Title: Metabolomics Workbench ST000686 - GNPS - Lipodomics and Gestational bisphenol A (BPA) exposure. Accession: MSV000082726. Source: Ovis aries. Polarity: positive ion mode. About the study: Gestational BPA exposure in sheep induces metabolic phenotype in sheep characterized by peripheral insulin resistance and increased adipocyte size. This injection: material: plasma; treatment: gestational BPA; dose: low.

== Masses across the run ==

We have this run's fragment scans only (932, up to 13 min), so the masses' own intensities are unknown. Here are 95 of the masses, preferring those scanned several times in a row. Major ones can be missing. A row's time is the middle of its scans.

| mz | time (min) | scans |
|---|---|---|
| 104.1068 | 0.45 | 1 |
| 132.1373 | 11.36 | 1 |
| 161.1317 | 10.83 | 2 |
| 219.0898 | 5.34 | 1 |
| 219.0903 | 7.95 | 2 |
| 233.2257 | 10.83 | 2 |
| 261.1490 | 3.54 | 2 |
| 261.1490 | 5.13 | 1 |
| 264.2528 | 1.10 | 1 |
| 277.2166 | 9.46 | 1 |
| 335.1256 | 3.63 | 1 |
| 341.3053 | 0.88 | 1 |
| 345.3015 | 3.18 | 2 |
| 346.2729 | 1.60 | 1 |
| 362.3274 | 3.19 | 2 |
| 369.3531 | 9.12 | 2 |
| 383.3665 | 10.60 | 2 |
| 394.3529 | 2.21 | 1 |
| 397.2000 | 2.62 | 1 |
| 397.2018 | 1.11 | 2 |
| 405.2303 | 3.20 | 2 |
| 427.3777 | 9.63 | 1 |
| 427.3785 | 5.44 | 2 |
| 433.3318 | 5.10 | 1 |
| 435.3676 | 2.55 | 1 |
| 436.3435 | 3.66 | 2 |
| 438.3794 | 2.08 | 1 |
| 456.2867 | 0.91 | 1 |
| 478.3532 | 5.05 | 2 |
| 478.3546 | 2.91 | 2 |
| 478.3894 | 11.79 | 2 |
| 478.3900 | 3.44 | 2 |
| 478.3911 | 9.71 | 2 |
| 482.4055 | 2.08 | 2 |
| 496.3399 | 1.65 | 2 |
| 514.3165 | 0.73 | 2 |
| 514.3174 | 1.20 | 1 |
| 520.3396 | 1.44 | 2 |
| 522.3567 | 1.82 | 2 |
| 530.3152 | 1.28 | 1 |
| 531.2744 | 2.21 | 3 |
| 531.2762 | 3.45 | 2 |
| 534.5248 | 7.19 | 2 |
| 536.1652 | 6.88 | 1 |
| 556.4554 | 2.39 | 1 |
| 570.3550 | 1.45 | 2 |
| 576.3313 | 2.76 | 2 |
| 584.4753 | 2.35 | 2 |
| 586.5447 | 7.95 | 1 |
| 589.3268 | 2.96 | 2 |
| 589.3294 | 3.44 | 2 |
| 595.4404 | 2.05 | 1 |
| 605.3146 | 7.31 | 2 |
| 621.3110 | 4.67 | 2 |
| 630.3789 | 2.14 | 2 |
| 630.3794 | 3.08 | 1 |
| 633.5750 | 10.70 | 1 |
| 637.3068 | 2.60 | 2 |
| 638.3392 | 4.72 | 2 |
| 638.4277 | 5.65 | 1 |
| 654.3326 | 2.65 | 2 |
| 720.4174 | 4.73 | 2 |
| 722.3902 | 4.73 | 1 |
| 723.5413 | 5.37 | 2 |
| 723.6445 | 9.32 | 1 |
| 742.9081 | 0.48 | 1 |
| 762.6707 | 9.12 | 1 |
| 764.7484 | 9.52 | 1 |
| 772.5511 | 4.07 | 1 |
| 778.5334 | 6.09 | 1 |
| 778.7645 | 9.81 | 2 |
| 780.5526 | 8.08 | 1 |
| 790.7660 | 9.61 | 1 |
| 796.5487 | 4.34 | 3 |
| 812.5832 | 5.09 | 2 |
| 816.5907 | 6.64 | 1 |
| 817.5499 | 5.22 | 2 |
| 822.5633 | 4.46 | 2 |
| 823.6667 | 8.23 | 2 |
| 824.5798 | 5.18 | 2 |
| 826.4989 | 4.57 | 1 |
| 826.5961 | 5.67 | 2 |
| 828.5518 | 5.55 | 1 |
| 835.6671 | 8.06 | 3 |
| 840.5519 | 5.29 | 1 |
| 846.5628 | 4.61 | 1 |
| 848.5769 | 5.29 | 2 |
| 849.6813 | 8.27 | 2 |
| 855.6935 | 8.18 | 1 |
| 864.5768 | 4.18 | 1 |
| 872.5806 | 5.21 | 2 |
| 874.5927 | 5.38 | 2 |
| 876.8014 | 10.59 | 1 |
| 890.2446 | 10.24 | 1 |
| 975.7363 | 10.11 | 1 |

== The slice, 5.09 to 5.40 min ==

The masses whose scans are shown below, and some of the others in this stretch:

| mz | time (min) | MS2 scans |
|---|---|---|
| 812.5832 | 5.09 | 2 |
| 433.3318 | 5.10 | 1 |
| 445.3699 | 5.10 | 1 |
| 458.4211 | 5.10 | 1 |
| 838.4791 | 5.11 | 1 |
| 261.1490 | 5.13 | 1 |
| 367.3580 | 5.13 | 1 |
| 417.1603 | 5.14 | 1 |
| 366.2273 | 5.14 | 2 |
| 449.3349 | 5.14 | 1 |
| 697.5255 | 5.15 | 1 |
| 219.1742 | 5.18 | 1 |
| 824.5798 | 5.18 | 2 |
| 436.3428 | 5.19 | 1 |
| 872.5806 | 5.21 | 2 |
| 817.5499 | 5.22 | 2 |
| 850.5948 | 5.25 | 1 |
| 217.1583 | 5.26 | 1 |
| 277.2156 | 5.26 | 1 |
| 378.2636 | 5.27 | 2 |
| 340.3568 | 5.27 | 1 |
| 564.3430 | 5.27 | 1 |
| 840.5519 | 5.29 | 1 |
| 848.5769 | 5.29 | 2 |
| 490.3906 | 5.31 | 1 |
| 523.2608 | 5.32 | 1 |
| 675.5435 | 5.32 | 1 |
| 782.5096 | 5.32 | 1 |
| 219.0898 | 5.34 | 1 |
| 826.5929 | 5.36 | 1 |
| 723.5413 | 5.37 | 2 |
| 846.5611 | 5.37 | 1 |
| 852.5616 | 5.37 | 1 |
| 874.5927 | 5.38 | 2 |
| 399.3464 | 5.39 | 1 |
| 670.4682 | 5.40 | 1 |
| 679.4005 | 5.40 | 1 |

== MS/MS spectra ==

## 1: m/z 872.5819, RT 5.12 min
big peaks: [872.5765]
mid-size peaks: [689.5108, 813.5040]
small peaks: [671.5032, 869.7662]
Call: Likely the lipid PC 40:6;O (C48H84NO9P, [M+Na]+).
Fragment ions:
  872.5765 precursor
  813.5040 C45H75NaO9P+ (C3H9N lost)

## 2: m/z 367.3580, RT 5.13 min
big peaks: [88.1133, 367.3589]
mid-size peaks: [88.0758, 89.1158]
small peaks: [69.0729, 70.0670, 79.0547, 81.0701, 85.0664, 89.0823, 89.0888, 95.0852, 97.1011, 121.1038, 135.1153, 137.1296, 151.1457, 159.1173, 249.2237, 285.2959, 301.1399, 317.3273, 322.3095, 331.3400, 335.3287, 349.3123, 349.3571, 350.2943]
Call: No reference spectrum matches. No confident formula. Small ions: 95.0852 C7H11+, 88.1133 C5H14N+, 88.0758 C4H10NO+.

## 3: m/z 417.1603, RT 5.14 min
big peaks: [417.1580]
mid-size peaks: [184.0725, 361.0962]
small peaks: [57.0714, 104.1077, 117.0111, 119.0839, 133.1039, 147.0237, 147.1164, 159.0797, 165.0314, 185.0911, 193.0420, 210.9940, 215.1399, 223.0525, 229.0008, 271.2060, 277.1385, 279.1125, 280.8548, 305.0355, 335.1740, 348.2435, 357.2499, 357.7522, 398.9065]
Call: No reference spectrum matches. No confident formula. Losses from the precursor: C4H8 to 361.0962. Small ions: 147.1164 C11H15+, 104.1077 C5H14NO+.

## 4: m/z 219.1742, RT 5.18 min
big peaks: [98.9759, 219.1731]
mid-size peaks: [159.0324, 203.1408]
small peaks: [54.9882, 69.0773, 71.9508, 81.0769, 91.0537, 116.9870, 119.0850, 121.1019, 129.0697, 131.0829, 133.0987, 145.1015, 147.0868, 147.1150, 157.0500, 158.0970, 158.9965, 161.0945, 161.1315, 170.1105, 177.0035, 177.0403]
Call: Composition C15H23O+; not identified further. This scan alone may not settle the call. Some main peaks are unassigned, so the spectrum may be mixed.

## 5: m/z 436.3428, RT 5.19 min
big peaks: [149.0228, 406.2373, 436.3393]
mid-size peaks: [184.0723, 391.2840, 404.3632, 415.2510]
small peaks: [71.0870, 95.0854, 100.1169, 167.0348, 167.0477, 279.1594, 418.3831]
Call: Ion formula probably C26H46NO4+. Class: Benzene and substituted derivatives.
Candidates for C26H42O4 [M+NH4]+, with the chance of each:
  2-octadecoxycarbonylbenzoic acid, CCCCCCCCCCCCCCCCCCOC(=O)c1ccccc1C(=O)O, p=8%
  Octyl decyl phthalate, CCCCCCCCCCOC(=O)c1ccccc1C(=O)OCCCCCCCC, p=4%
  other, p=88%
Fragment ions:
  436.3393 precursor
  391.2840 C24H39O4+ (C2H7N lost)
  279.1594 C16H23O4+
  167.0348 C8H7O4+
  149.0228 C8H5O3+

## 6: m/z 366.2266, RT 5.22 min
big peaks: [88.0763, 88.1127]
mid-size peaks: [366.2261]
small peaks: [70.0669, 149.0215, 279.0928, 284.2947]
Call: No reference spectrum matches. Ranked ion formulas (unconfirmed): C20H32NO5+ 0.55. Under C20H32NO5+: assigned product ions: 88.1127 C5H14N+, 88.0763 C4H10NO+.

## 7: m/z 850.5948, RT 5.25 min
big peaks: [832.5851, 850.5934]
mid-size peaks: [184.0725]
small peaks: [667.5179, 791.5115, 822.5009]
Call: Appears at about the same time as scan 1, and together they fit one molecule, C48H84NO9P, as [M+Na]+ there and [M+H]+ here. Tentatively the lipid PC 40:6;O (C48H84NO9P, [M+H]+).
Fragment ions:
  850.5934 precursor
  832.5851 C48H83NO8P+ (H2O lost)
  184.0725 C5H15NO4P+

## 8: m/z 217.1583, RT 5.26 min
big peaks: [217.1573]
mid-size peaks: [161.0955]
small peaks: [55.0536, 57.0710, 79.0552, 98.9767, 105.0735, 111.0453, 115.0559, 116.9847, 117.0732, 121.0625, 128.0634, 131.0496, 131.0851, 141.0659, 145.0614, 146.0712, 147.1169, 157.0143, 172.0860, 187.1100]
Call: Ion formula probably C15H21O+. The call may need more than this one scan.
Fragment ions:
  217.1573 precursor
  161.0955 C11H13O+ (C4H8 lost)
  131.0851 C10H11+ (C5H10O lost)
  131.0496 C9H7O+ (C6H14 lost)
  57.0710 C4H9+
  55.0536 C4H7+

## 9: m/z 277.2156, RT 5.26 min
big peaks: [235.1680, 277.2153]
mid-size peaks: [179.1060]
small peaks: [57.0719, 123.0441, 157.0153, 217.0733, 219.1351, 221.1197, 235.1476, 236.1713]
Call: Likely formula C18H28O2 ([M+H]+, ion C18H29O2+).
Fragment ions:
  277.2153 precursor
  235.1680 C15H23O2+ (C3H6 lost)
  179.1060 C11H15O2+ (C7H14 lost)

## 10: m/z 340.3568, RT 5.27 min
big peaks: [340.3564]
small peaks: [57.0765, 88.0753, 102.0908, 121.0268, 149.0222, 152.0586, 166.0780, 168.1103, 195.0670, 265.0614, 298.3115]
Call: Ion formula probably C22H46NO+. This scan alone may not settle the call.

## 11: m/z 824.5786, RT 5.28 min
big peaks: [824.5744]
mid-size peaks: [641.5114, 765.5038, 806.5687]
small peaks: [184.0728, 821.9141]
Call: Tentatively the lipid PC 38:5;O (C46H82NO9P, [M+H]+).
Fragment ions:
  824.5744 precursor
  806.5687 C46H81NO8P+ (H2O lost)
  765.5038 C43H74O9P+ (C3H9N lost)
  184.0728 C5H15NO4P+

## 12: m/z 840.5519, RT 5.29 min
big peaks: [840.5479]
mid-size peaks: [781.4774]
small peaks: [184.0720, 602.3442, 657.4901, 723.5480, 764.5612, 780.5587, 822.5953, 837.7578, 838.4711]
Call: Likely formula C47H80NO8P ([M+Na]+, ion C47H80NNaO8P+). Class: Glycerophospholipids.
Fragment ions:
  840.5479 precursor
  781.4774 C44H71NaO8P+ (C3H9N lost)
  780.5587 C44H79NO8P+ (C3HNa lost)

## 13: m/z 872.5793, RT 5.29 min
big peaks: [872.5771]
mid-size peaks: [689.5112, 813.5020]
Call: Likely the lipid PC 40:6;O (C48H84NO9P, [M+Na]+).
Fragment ions:
  872.5771 precursor
  813.5020 C45H75NaO9P+ (C3H9N lost)

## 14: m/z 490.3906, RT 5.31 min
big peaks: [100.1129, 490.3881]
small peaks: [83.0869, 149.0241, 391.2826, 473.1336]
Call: Likely formula C30H51NO4 ([M+H]+, ion C30H52NO4+).
Fragment ions:
  490.3881 precursor
  391.2826 C24H39O4+ (C6H13N lost)
  149.0241 C8H5O3+
  100.1129 C6H14N+

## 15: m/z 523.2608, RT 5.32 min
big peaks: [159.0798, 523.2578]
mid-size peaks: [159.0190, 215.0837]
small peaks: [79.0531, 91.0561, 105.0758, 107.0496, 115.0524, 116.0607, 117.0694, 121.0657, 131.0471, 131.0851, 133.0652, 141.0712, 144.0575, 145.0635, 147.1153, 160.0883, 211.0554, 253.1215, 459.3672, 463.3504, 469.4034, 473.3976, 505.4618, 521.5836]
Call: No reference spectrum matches. No confident formula. Small ions: 141.0712 C11H9+, 131.0851 C10H11+.

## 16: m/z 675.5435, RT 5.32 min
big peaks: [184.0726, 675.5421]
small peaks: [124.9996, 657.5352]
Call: Likely formula C37H75N2O6P ([M+H]+, ion C37H76N2O6P+). Class: Sphingolipids.
Fragment ions:
  675.5421 precursor
  184.0726 C5H15NO4P+

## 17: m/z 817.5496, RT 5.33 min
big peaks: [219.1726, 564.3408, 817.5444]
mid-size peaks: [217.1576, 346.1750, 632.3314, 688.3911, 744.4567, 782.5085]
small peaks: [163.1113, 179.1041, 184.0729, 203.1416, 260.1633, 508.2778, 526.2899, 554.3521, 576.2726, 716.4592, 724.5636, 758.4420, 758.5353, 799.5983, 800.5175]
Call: Likely formula C48H69N3O7 ([M+NH4]+, ion C48H73N4O7+). Class: Benzene and substituted derivatives.
Candidates for C48H69N3O7 [M+NH4]+, with the chance of each:
  CC(C)(C)c1cc(Cn2c(=O)n(Cc3cc(C(C)(C)C)c(O)c(C(C)(C)C)c3)c(=O)n(C(O)c3cc(C(C)(C)C)c(O)c(C(C)(C)C)c3)c2=O)cc(C(C)(C)C)c1O (in silico), p=12%
  CC(C)(C)c1cc(Cn2c(=O)n(Cc3cc(C(C)(C)C)c(O)c(C(C)(C)C)c3)c(=O)n(Cc3cc(C(C)(C)C)c(O)c(C(C)(C)CO)c3)c2=O)cc(C(C)(C)C)c1O (in silico), p=4%
  other, p=84%
Fragment ions:
  817.5444 precursor
  782.5085 C48H68N3O6+ (H2O + NH3 lost)
  744.4567 C44H62N3O7+ (C4H11N lost)
  632.3314 C36H46N3O7+
  576.2726 C32H38N3O7+
  564.3408 C33H46N3O5+
  346.1750 C18H24N3O4+
  219.1726 C13H21N3+•
  163.1113 C11H15O+

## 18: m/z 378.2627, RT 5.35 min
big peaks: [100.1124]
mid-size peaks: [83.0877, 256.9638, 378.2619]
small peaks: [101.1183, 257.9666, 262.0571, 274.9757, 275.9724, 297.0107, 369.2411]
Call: Likely formula C22H35NO4 ([M+H]+, ion C22H36NO4+). Class: Benzene and substituted derivatives.
Fragment ions:
  378.2619 precursor
  100.1124 C6H14N+

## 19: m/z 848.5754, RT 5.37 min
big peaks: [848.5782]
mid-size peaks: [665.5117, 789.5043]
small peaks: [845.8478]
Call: Likely the lipid PC 38:4;O (C46H84NO9P, [M+Na]+).
Fragment ions:
  848.5782 precursor
  789.5043 C43H75NaO9P+ (C3H9N lost)

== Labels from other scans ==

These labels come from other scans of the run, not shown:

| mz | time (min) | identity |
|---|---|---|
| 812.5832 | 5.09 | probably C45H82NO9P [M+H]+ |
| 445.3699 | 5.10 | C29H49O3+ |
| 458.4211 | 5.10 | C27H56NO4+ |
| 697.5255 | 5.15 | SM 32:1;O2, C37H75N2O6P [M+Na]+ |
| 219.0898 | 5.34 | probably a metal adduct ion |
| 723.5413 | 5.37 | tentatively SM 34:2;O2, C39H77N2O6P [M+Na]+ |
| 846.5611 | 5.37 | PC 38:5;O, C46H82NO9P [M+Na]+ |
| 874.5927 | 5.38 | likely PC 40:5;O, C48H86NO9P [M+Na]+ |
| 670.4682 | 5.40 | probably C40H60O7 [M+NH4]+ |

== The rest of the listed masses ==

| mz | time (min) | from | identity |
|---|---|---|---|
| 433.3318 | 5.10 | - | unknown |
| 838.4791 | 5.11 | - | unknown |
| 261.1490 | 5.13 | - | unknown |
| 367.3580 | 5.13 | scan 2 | unknown |
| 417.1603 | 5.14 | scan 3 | unknown |
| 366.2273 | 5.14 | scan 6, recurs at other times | unknown (perhaps background, or a peak's tail) |
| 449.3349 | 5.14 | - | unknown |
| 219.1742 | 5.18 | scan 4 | probably C15H23O+ (the spectrum may be mixed) |
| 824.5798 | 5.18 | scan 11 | tentatively PC 38:5;O, C46H82NO9P [M+H]+ |
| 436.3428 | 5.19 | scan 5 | tentatively C26H46NO4+ |
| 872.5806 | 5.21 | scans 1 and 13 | likely PC 40:6;O, C48H84NO9P [M+Na]+ |
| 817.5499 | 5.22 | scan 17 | probably C48H69N3O7 [M+NH4]+ |
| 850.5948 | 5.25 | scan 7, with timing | probably [M+H]+ of the molecule that gives 872.5806 (likely PC 40:6;O) |
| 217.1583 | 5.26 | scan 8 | tentatively C15H21O+ |
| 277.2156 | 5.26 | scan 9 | probably C18H28O2 [M+H]+ |
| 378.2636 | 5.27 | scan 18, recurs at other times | probably C22H35NO4 [M+H]+ (perhaps background, or a peak's tail) |
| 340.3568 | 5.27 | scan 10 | tentatively C22H46NO+ |
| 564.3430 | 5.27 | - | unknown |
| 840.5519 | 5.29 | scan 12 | probably C47H80NO8P [M+Na]+ |
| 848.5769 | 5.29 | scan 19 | likely PC 38:4;O, C46H84NO9P [M+Na]+ |
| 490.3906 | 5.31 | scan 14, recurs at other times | probably C30H51NO4 [M+H]+ (perhaps background, or a peak's tail) |
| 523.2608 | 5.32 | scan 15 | unknown |
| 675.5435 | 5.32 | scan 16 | probably C37H75N2O6P [M+H]+ |
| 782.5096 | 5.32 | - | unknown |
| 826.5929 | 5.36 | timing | probably [M+H]+ of the molecule that gives 848.5769 (likely PC 38:4;O) |
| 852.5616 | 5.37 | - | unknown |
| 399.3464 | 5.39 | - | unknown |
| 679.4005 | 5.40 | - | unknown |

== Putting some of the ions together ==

- At 5.21 min, 2 masses probably come from one molecule, likely PC 40:6;O (C48H84NO9P): 872.5806 [M+Na]+ and 850.5948 [M+H]+.
- At 5.29 min, 2 masses probably come from one molecule, likely PC 38:4;O (C46H84NO9P): 848.5769 [M+Na]+ and 826.5929 [M+H]+.